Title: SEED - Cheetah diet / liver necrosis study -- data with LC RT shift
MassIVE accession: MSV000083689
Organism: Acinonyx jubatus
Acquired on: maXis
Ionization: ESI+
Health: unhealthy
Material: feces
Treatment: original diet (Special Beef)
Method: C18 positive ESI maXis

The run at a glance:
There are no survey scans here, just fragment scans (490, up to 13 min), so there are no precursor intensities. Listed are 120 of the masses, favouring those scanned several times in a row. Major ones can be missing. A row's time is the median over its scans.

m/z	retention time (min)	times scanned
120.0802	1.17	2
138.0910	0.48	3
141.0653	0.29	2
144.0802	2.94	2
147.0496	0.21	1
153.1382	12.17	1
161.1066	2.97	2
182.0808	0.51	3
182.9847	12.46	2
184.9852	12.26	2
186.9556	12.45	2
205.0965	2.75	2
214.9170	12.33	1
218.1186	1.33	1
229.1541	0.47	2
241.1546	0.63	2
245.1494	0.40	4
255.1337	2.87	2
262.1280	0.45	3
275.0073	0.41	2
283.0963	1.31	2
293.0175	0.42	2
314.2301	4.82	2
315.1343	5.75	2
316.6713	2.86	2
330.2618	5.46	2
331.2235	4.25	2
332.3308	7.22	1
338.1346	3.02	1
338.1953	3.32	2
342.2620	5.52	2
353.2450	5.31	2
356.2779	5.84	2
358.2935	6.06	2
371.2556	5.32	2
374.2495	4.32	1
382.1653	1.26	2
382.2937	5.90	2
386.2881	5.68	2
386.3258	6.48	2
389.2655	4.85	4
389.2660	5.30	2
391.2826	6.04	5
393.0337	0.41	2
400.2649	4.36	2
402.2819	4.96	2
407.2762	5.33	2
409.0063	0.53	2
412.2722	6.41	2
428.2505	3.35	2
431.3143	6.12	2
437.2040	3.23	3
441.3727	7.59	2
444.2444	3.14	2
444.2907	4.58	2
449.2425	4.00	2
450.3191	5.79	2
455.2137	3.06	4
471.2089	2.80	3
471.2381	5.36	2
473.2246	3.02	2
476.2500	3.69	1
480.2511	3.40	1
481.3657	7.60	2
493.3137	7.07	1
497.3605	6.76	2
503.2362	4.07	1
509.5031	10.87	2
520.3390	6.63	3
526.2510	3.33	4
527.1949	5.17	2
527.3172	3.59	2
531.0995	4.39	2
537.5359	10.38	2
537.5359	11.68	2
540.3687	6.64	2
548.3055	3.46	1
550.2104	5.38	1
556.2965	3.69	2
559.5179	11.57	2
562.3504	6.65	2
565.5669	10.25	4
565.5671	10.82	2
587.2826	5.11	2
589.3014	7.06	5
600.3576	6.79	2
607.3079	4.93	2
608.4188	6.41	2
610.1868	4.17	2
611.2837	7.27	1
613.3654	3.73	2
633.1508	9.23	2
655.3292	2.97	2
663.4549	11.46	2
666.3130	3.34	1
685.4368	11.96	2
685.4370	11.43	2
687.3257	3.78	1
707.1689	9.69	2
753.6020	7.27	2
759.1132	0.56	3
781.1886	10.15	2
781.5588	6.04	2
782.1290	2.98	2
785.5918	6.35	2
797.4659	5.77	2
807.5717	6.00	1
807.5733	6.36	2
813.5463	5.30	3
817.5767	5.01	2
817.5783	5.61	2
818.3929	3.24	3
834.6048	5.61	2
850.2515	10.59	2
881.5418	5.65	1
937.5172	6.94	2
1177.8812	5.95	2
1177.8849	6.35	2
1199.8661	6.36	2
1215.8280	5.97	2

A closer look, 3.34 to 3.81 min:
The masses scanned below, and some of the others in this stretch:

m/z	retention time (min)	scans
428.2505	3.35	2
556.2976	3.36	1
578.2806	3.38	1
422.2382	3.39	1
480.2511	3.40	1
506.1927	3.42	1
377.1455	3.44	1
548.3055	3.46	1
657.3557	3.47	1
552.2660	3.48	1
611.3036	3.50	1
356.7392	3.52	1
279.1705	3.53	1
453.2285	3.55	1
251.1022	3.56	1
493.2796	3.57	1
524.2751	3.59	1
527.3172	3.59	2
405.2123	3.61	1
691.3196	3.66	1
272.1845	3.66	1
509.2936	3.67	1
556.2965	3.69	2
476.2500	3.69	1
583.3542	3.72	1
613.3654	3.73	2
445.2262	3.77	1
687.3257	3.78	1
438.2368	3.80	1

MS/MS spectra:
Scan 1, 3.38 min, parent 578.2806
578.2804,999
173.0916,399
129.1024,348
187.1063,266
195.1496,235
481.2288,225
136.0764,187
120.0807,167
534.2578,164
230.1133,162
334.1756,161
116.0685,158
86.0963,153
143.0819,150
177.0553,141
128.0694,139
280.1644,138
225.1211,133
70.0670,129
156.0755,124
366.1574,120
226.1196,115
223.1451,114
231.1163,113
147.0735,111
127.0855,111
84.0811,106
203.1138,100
Likely formula C27H39N5O9 ([M+H]+, ion C27H40N5O9+). Estimated probability 0.92. Class: Polypeptides. This scan alone may not settle the call.
Ranked candidates for C27H39N5O9 [M+H]+: CC(C)CC(NC(=O)C(Cc1ccccc1)NC(=O)C(N)CC(=O)O)C(=O)N1CCCC1C(=O)NC(CO)C(=O)O (in silico): 10%; CCC(C)C(NC(=O)C(Cc1ccccc1)NC(=O)C(N)CC(=O)O)C(=O)N1CCCC1C(=O)NC(CO)C(=O)O (in silico): 6%; not listed: 84%
Peak formulas, by exact mass: 578.2804: precursor; 534.2578: C25H36N5O8+ (loss of C2H4O); 481.2288: C22H33N4O8+ (loss of C5H7NO); 366.1574: C12H24N5O8+; 231.1163: C18H15+; 225.1211: C11H17N2O3+; 203.1138: C7H15N4O3+; 195.1496: C11H19N2O+; 187.1063: C8H15N2O3+; 177.0553: C10H9O3+; 173.0916: C7H13N2O3+; 156.0755: C6H10N3O2+; 143.0819: C6H11N2O2+; 136.0764: C8H10NO+; 129.1024: C6H13N2O+; 128.0694: C6H10NO2+; 127.0855: C6H11N2O+; 120.0807: C8H10N+; 86.0963: C5H12N+; 84.0811: C5H10N+

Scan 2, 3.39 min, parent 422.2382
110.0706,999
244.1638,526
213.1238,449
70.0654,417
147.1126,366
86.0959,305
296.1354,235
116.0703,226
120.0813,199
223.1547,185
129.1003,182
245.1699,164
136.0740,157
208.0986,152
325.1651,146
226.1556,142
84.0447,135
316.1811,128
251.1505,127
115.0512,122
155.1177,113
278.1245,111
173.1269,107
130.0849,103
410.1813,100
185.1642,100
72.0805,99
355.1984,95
Fragments with one fitting formula: 116.0703 C5H10NO2+, 86.0959 C5H12N+, 84.0447 C4H6NO+, 72.0805 C4H10N+, 70.0654 C4H8N+. Commonly read as 86.0959 (leucine or isoleucine immonium), 70.0654 (proline immonium), though other structures fit. No formula scored well. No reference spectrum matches.

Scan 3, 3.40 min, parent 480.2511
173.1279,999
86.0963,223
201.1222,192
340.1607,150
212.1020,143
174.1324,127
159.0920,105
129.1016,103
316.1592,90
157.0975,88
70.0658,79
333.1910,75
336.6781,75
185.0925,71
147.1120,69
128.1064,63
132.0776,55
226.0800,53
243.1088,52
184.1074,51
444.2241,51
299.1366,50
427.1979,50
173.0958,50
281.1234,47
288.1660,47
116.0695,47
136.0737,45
Fragments with one fitting formula: 86.0963 C5H12N+, 70.0658 C4H8N+. Commonly read as 86.0963 (leucine or isoleucine immonium), though other structures fit. No formula scored well. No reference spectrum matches.

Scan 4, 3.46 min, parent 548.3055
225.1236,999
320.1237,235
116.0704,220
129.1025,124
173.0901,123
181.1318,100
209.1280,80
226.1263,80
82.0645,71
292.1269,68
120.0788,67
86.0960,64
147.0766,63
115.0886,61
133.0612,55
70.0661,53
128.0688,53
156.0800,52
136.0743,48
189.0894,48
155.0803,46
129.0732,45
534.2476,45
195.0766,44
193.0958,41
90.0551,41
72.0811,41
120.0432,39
Tentative composition C27H42N5O7+. This scan alone may not settle the call. Estimated probability 0.62.
Peak formulas, by exact mass: 320.1237: C15H18N3O5+; 292.1269: C14H18N3O4+; 209.1280: C11H17N2O2+; 195.0766: C9H11N2O3+; 193.0958: C10H13N2O2+; 189.0894: C12H13O2+; 181.1318: C10H17N2O+; 173.0901: C7H13N2O3+; 156.0800: C11H10N+; 155.0803: C7H11N2O2+; 147.0766: C5H11N2O3+; 136.0743: C8H10NO+; 133.0612: C4H9N2O3+; 129.1025: C6H13N2O+; 128.0688: C6H10NO2+; 120.0788: C8H10N+; 116.0704: C5H10NO2+; 90.0551: C3H8NO2+; 86.0960: C5H12N+; 82.0645: C5H8N+; 72.0811: C4H10N+; 70.0661: C4H8N+

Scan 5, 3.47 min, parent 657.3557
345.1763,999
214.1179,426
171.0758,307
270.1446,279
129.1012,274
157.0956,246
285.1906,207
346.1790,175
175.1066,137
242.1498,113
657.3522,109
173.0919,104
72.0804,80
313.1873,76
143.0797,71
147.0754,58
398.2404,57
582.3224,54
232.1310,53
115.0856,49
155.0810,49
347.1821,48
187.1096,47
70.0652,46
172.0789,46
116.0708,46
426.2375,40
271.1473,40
Tentative composition C28H49N8O10+. Estimated probability 0.66.
Peak formulas, by exact mass: 657.3522: precursor; 582.3224: C26H44N7O8+ (loss of C2H5NO2); 285.1906: C13H25N4O3+; 214.1179: C9H16N3O3+; 187.1096: C13H15O+; 175.1066: C7H15N2O3+; 173.0919: C7H13N2O3+; 171.0758: C7H11N2O3+; 157.0956: C7H13N2O2+; 155.0810: C7H11N2O2+; 147.0754: C5H11N2O3+; 129.1012: C6H13N2O+; 116.0708: C5H10NO2+; 115.0856: C5H11N2O+; 72.0804: C4H10N+; 70.0652: C4H8N+

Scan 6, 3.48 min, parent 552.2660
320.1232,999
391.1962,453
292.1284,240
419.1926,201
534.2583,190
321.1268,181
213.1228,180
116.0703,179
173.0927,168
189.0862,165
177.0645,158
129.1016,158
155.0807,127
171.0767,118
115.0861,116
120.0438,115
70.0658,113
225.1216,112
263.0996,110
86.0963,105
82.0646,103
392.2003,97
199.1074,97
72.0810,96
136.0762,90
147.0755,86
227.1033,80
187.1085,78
Losses from the precursor: H2O to 534.2583. Fragments with one fitting formula: 116.0703 C5H10NO2+, 115.0861 C5H11N2O+, 86.0963 C5H12N+, 72.0810 C4H10N+, 70.0658 C4H8N+. Candidate ion formulas, none certain: C30H38N3O7+ 0.16. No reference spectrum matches.

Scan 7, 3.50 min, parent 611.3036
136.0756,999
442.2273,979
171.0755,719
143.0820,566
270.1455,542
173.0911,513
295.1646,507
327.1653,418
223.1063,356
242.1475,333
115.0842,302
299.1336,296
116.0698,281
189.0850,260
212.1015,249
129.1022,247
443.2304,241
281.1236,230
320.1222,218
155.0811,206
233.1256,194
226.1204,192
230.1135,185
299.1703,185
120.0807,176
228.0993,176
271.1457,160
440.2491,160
Tentative composition C27H43N6O10+. Estimated probability 0.85. Class: Polypeptides. This scan alone may not settle the call.
Peak formulas, by exact mass: 320.1222: C15H18N3O5+; 242.1475: C11H20N3O3+; 228.0993: C14H14NO2+; 226.1204: C15H16NO+; 223.1063: C11H15N2O3+; 212.1015: C9H14N3O3+; 173.0911: C7H13N2O3+; 171.0755: C7H11N2O3+; 155.0811: C7H11N2O2+; 143.0820: C6H11N2O2+; 136.0756: C8H10NO+; 129.1022: C6H13N2O+; 120.0807: C8H10N+; 116.0698: C5H10NO2+

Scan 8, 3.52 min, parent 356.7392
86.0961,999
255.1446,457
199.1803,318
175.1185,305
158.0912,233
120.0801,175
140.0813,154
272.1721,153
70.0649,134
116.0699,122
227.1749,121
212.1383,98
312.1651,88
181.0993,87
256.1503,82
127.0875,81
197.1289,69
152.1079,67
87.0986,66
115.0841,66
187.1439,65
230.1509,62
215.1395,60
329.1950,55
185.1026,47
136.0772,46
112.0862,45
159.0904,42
Fragments with one fitting formula: 127.0875 C6H11N2O+, 116.0699 C5H10NO2+, 115.0841 C5H11N2O+, 86.0961 C5H12N+, 70.0649 C4H8N+. Commonly read as 86.0961 (leucine or isoleucine immonium), though other structures fit. No formula scored well. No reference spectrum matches.

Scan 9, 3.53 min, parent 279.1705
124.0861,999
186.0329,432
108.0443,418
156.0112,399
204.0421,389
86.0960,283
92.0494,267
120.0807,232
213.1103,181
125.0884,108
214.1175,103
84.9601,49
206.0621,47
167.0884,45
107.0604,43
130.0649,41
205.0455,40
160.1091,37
[M+H]+ of C15H22N2O3; a weak lead is H-Leu-Phe-OH, CC(C)CC(N)C(=O)NC(Cc1ccccc1)C(=O)O or something close to it. Estimated probability 0.56. Class: Carboxylic acids and derivatives.
Ranked candidates for C15H22N2O3 [M+H]+: H-Leu-Phe-OH, CC(C)CC(N)C(=O)NC(Cc1ccccc1)C(=O)O: 42%; H-Ile-Phe, CCC(C)C(N)C(=O)NC(Cc1ccccc1)C(=O)O: 8%; not listed: 50%
Peak formulas, by exact mass: 130.0649: C9H8N+ (loss of C6H15NO3); 120.0807: C8H10N+ (loss of C7H13NO3); 108.0443: C6H6NO+ (loss of C9H17NO2); 107.0604: C6H7N2+ (loss of C9H16O3); 92.0494: C6H6N+ (loss of C9H17NO3); 86.0960: C5H12N+ (loss of C10H11NO3)

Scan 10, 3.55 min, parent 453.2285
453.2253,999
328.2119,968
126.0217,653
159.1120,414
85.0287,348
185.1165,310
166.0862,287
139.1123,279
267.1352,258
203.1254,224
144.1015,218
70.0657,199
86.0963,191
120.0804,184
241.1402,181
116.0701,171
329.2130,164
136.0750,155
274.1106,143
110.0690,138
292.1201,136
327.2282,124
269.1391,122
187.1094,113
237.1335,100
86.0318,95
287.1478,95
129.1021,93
Likely formula C19H36N2O8S ([M+H]+, ion C19H37N2O8S+). Estimated probability 0.85.
Ranked candidates for C19H36N2O8S [M+H]+: C[N+](C)(C)CC(CC(=O)[O-])OC(=O)CCCCCCCCC(=O)NCCS(=O)(=O)O (in silico): 21%; not listed: 79%
Peak formulas, by exact mass: 453.2253: precursor; 328.2119: C17H30NO5+ (loss of C2H7NO3S); 327.2282: C17H31N2O4+ (loss of C2H6O4S); 292.1201: C12H22NO5S+ (loss of C7H15NO3); 274.1106: C12H20NO4S+ (loss of C7H17NO4); 267.1352: C10H23N2O4S+ (loss of C9H14O4); 237.1335: C10H21O6+; 203.1254: C10H19O4+; 187.1094: C13H15O+; 185.1165: C10H17O3+; 166.0862: C9H12NO2+; 159.1120: C7H15N2O2+; 144.1015: C7H14NO2+; 139.1123: C9H15O+; 136.0750: C8H10NO+; 129.1021: C6H13N2O+; 126.0217: C2H8NO3S+; 120.0804: C8H10N+; 116.0701: C5H10NO2+; 86.0963: C5H12N+; 85.0287: C4H5O2+; 70.0657: C4H8N+

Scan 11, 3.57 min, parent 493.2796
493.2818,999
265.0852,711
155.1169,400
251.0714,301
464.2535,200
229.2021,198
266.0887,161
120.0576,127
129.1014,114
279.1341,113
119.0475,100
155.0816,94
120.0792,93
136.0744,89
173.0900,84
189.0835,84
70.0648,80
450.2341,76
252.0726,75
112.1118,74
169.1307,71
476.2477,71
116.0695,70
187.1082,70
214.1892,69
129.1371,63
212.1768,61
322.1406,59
Likely formula C28H36N4O4 ([M+H]+, ion C28H37N4O4+). Estimated probability 0.90.
Ranked candidates for C28H36N4O4 [M+H]+: O=C1C2c3cc(ccc3OC2c2ccc(O)cc2)C2CC(O)=NCCCN1CCCCNCCCN2: 27%; O=C1CC2NCCCNCCCCN(CCCN1)C(=O)C=Cc1ccc(O)c(c1)Oc1ccc2cc1: 15%; O=C1CC2NCCCNCCCCN(CCCN1)C(=O)C1c3c(cccc32)OC1c1ccc(O)cc1: 14%; not listed: 44%
Peak formulas, by exact mass: 493.2818: precursor; 476.2477: C28H34N3O4+ (loss of NH3); 464.2535: C27H34N3O4+ (loss of CH3N); 450.2341: C26H32N3O4+ (loss of C2H5N); 322.1406: C20H20NO3+ (loss of C8H17N3O); 265.0852: C17H13O3+; 229.2021: C11H25N4O+; 214.1892: C11H24N3O+; 189.0835: C7H13N2O4+; 187.1082: C8H15N2O3+; 173.0900: C7H13N2O3+; 169.1307: C9H17N2O+; 155.1169: C8H15N2O+; 155.0816: C7H11N2O2+; 136.0744: C8H10NO+; 129.1371: C7H17N2+; 129.1014: C6H13N2O+; 120.0792: C8H10N+; 119.0475: C8H7O+; 116.0695: C5H10NO2+; 112.1118: C7H14N+; 70.0648: C4H8N+

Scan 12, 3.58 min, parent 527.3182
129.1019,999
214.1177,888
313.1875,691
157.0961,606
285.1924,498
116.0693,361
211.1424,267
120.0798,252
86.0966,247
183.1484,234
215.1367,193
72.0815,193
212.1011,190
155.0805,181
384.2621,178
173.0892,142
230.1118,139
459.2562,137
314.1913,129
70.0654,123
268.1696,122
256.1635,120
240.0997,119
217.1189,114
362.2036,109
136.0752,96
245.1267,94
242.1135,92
Likely formula C24H42N6O7 ([M+H]+, ion C24H43N6O7+). Estimated probability 0.86.
Ranked candidates for C24H42N6O7 [M+H]+: CC(C)C(NC(=O)CN)C(=O)NCC(=O)NC(C(=O)NC(C(=O)N1CCCC1C(=O)O)C(C)C)C(C)C (in silico): 15%; not listed: 85%
Peak formulas, by exact mass: 313.1875: C14H25N4O4+; 268.1696: C18H22NO+; 256.1635: C12H22N3O3+; 245.1267: C14H17N2O2+; 240.0997: C15H14NO2+; 230.1118: C9H16N3O4+; 215.1367: C10H19N2O3+; 214.1177: C9H16N3O3+; 212.1011: C9H14N3O3+; 211.1424: C11H19N2O2+; 183.1484: C10H19N2O+; 157.0961: C7H13N2O2+; 155.0805: C7H11N2O2+; 136.0752: C8H10NO+; 129.1019: C6H13N2O+; 120.0798: C8H10N+; 116.0693: C5H10NO2+; 86.0966: C5H12N+; 72.0815: C4H10N+; 70.0654: C4H8N+

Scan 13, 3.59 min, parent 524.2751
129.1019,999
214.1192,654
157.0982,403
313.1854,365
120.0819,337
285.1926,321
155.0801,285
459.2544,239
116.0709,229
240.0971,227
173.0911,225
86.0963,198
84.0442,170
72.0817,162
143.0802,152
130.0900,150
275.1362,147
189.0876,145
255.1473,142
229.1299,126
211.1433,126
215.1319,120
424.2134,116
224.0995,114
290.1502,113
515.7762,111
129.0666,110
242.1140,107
Fragments with one fitting formula: 116.0709 C5H10NO2+, 86.0963 C5H12N+, 72.0817 C4H10N+. Commonly read as 86.0963 (leucine or isoleucine immonium), though other structures fit. No formula scored well. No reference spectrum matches.

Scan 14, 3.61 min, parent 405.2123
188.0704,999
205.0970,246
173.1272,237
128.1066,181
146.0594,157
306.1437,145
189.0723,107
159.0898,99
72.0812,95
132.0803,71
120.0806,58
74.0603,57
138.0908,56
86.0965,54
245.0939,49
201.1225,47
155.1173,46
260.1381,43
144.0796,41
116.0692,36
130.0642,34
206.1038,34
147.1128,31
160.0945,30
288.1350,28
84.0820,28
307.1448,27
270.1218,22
Likely CC(C)C(N)C(=O)NC(C(=O)NC(Cc1c[nH]c2ccccc12)C(=O)O)C(C)O or a close isomer (C20H28N4O5, [M+H]+). Estimated probability 0.73. Class: Polypeptides.
Peak formulas, by exact mass: 306.1437: C15H20N3O4+ (loss of C5H9NO); 260.1381: C14H18N3O2+ (loss of C6H11NO3); 245.0939: C18H13O+; 205.0970: C11H13N2O2+; 201.1225: C9H17N2O3+; 188.0704: C11H10NO2+; 173.1272: C8H17N2O2+; 159.0898: C10H11N2+; 155.1173: C8H15N2O+; 146.0594: C9H8NO+; 144.0796: C10H10N+; 138.0908: C8H12NO+; 132.0803: C9H10N+; 128.1066: C7H14NO+; 120.0806: C8H10N+; 86.0965: C5H12N+; 74.0603: C3H8NO+; 72.0812: C4H10N+

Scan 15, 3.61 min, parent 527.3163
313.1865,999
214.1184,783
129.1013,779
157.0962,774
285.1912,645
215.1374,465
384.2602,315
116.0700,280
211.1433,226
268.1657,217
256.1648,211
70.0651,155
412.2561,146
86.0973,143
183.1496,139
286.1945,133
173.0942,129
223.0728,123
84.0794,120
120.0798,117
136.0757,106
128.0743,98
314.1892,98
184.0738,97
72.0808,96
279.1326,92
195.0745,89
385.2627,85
Likely formula C24H42N6O7 ([M+H]+, ion C24H43N6O7+). Estimated probability 0.87.
Ranked candidates for C24H42N6O7 [M+H]+: CC(C)C(NC(=O)CN)C(=O)NCC(=O)NC(C(=O)NC(C(=O)N1CCCC1C(=O)O)C(C)C)C(C)C (in silico): 15%; not listed: 85%
Peak formulas, by exact mass: 313.1865: C14H25N4O4+; 256.1648: C12H22N3O3+; 215.1374: C10H19N2O3+; 214.1184: C9H16N3O3+; 211.1433: C11H19N2O2+; 195.0745: C9H11N2O3+; 183.1496: C10H19N2O+; 173.0942: C12H13O+; 157.0962: C7H13N2O2+; 136.0757: C8H10NO+; 129.1013: C6H13N2O+; 120.0798: C8H10N+; 116.0700: C5H10NO2+; 86.0973: C5H12N+; 84.0794: C5H10N+; 72.0808: C4H10N+; 70.0651: C4H8N+

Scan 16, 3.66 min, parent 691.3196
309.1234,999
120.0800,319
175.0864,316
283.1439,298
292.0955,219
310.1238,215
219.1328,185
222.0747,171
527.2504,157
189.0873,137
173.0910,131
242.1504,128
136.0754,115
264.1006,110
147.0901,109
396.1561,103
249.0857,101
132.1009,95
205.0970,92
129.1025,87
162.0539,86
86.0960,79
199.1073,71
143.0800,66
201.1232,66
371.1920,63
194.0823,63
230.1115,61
Tentative composition C33H47N4O12+. This scan alone may not settle the call. Estimated probability 0.68.
Peak formulas, by exact mass: 264.1006: C17H14NO2+; 249.0857: C12H13N2O4+; 230.1115: C9H16N3O4+; 222.0747: C11H12NO4+; 219.1328: C9H19N2O4+; 205.0970: C11H13N2O2+; 201.1232: C9H17N2O3+; 199.1073: C9H15N2O3+; 189.0873: C7H13N2O4+; 175.0864: C10H11N2O+; 173.0910: C7H13N2O3+; 162.0539: C9H8NO2+; 147.0901: C9H11N2+; 143.0800: C6H11N2O2+; 136.0754: C8H10NO+; 132.1009: C6H14NO2+; 129.1025: C6H13N2O+; 120.0800: C8H10N+; 86.0960: C5H12N+

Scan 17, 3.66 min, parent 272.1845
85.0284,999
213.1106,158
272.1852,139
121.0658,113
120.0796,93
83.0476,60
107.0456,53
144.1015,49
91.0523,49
acylcarnitine; CAR 7:1; C14H25NO4; [M+H]+. Double-bond position and branching are not determined.
Peak formulas, by exact mass: 272.1852: precursor; 213.1106: C11H17O4+ (loss of C3H9N); 144.1015: C7H14NO2+ (loss of C7H12O2); 121.0658: C8H9O+; 120.0796: C8H10N+; 91.0523: C7H7+; 85.0284: C4H5O2+ (loss of C10H21NO2); 83.0476: C5H7O+ (loss of C9H19NO3)

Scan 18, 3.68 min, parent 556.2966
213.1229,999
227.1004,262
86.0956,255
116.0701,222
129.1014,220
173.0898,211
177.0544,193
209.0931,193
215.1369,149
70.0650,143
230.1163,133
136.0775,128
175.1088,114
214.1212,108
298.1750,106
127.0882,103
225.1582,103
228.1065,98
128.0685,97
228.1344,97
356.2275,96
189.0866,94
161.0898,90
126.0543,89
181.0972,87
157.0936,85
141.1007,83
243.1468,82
Likely formula C25H41N5O9 ([M+H]+, ion C25H42N5O9+). This scan alone may not settle the call. Estimated probability 0.92.
Ranked candidates for C25H41N5O9 [M+H]+: CC(=O)NC(C(=O)NC(C(=O)NC(C(=O)N1CCCC1C(=O)N1CCCC1C(=O)O)C(C)C)C(C)O)C(C)O (in silico): 19%; not listed: 81%
Peak formulas, by exact mass: 243.1468: C15H19N2O+; 230.1163: C14H16NO2+; 227.1004: C10H15N2O4+; 225.1582: C12H21N2O2+; 215.1369: C10H19N2O3+; 214.1212: C14H16NO+; 213.1229: C10H17N2O3+; 189.0866: C7H13N2O4+; 181.0972: C9H13N2O2+; 177.0544: C10H9O3+; 173.0898: C7H13N2O3+; 141.1007: C7H13N2O+; 129.1014: C6H13N2O+; 126.0543: C6H8NO2+; 116.0701: C5H10NO2+; 86.0956: C5H12N+; 70.0650: C4H8N+

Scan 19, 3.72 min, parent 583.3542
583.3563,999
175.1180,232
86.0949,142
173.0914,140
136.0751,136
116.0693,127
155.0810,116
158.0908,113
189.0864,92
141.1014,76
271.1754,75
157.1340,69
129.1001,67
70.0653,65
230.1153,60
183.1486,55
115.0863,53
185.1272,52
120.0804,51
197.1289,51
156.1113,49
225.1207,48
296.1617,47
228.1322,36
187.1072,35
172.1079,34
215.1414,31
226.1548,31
Fragments with one fitting formula: 116.0693 C5H10NO2+, 115.0863 C5H11N2O+, 86.0949 C5H12N+, 70.0653 C4H8N+. Commonly read as 86.0949 (leucine or isoleucine immonium), 70.0653 (proline immonium), though other structures fit. No formula scored well. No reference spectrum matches.

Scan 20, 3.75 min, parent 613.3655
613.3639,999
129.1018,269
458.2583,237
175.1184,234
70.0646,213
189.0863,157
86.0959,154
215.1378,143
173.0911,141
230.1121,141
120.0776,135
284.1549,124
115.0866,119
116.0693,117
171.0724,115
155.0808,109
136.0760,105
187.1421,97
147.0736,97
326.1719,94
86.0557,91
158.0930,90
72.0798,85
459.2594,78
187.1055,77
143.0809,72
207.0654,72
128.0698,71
Likely formula C27H48N8O8 ([M+H]+, ion C27H49N8O8+). Estimated probability 0.88. Class: Polypeptides. This scan alone may not settle the call.
Peak formulas, by exact mass: 613.3639: precursor; 284.1549: C8H22N5O6+; 215.1378: C10H19N2O3+; 175.1184: C6H15N4O2+; 173.0911: C7H13N2O3+; 155.0808: C7H11N2O2+; 143.0809: C6H11N2O2+; 136.0760: C8H10NO+; 129.1018: C6H13N2O+; 128.0698: C6H10NO2+; 116.0693: C5H10NO2+; 115.0866: C5H11N2O+; 86.0959: C5H12N+; 72.0798: C4H10N+; 70.0646: C4H8N+

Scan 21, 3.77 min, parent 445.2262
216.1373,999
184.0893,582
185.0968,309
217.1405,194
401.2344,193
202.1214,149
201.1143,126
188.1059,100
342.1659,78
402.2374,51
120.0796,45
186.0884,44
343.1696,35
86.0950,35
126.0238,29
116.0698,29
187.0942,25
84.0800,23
Tentatively JBIR-94, COc1cc(CCC(=O)NCCCCNC(=O)CCc2ccc(O)c(OC)c2)ccc1O (C24H32N2O6, [M+H]+). This scan alone may not settle the call. Estimated probability 0.52.
Ranked candidates for C24H32N2O6 [M+H]+: JBIR-94, COc1cc(CCC(=O)NCCCCNC(=O)CCc2ccc(O)c(OC)c2)ccc1O: 52%; not listed: 48%
Peak formulas, by exact mass: 342.1659: C20H24NO4+ (loss of C4H9NO2); 216.1373: C14H18NO+; 202.1214: C13H16NO+; 188.1059: C12H14NO+; 186.0884: C12H12NO+; 185.0968: C13H13O+; 120.0796: C8H10N+

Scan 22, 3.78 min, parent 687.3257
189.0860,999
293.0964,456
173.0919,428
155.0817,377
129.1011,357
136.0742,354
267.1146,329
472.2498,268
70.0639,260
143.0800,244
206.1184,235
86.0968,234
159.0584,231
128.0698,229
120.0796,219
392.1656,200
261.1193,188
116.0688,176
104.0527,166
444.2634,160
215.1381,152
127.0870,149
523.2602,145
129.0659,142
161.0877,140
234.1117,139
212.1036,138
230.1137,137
Fragments with one fitting formula: 116.0688 C5H10NO2+, 86.0968 C5H12N+, 70.0639 C4H8N+. Commonly read as 86.0968 (leucine or isoleucine immonium), 70.0639 (proline immonium), though other structures fit. No formula scored well. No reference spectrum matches.

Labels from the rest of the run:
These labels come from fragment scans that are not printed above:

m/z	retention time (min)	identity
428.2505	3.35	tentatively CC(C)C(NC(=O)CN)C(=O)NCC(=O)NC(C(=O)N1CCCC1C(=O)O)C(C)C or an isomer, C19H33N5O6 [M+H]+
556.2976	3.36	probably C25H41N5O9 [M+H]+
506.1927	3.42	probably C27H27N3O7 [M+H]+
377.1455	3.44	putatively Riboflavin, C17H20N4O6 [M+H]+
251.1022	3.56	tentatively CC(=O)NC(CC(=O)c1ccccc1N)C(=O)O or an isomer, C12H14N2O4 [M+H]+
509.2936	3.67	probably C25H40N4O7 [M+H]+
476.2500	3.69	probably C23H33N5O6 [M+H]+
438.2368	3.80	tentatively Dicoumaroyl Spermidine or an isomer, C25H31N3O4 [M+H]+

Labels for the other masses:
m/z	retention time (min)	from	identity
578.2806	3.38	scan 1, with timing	probably C27H39N5O9 [M+H]+, though it may just be [M+Na]+ of the molecule that gives 556.2976 (C25H41N5O9)
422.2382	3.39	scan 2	unknown
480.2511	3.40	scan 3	unknown
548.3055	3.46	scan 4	tentatively C27H42N5O7+
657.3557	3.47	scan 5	tentatively C28H49N8O10+
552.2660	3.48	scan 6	unknown
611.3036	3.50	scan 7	tentatively C27H43N6O10+
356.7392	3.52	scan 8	unknown
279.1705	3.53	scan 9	tentatively H-Leu-Phe-OH or an isomer, C15H22N2O3 [M+H]+
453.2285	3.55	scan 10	probably C19H36N2O8S [M+H]+
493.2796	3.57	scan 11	probably C28H36N4O4 [M+H]+
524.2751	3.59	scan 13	unknown
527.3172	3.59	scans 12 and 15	probably C24H42N6O7 [M+H]+
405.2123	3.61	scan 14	likely CC(C)C(N)C(=O)NC(C(=O)NC(Cc1c[nH]c2ccccc12)C(=O)O)C(C)O or an isomer, C20H28N4O5 [M+H]+
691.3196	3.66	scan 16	tentatively C33H47N4O12+
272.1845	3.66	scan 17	CAR 7:1, C14H25NO4 [M+H]+
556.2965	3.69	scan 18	probably C25H41N5O9 [M+H]+
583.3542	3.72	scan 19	unknown
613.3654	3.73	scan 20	probably C27H48N8O8 [M+H]+
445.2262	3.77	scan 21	tentatively JBIR-94, C24H32N2O6 [M+H]+
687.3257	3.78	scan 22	unknown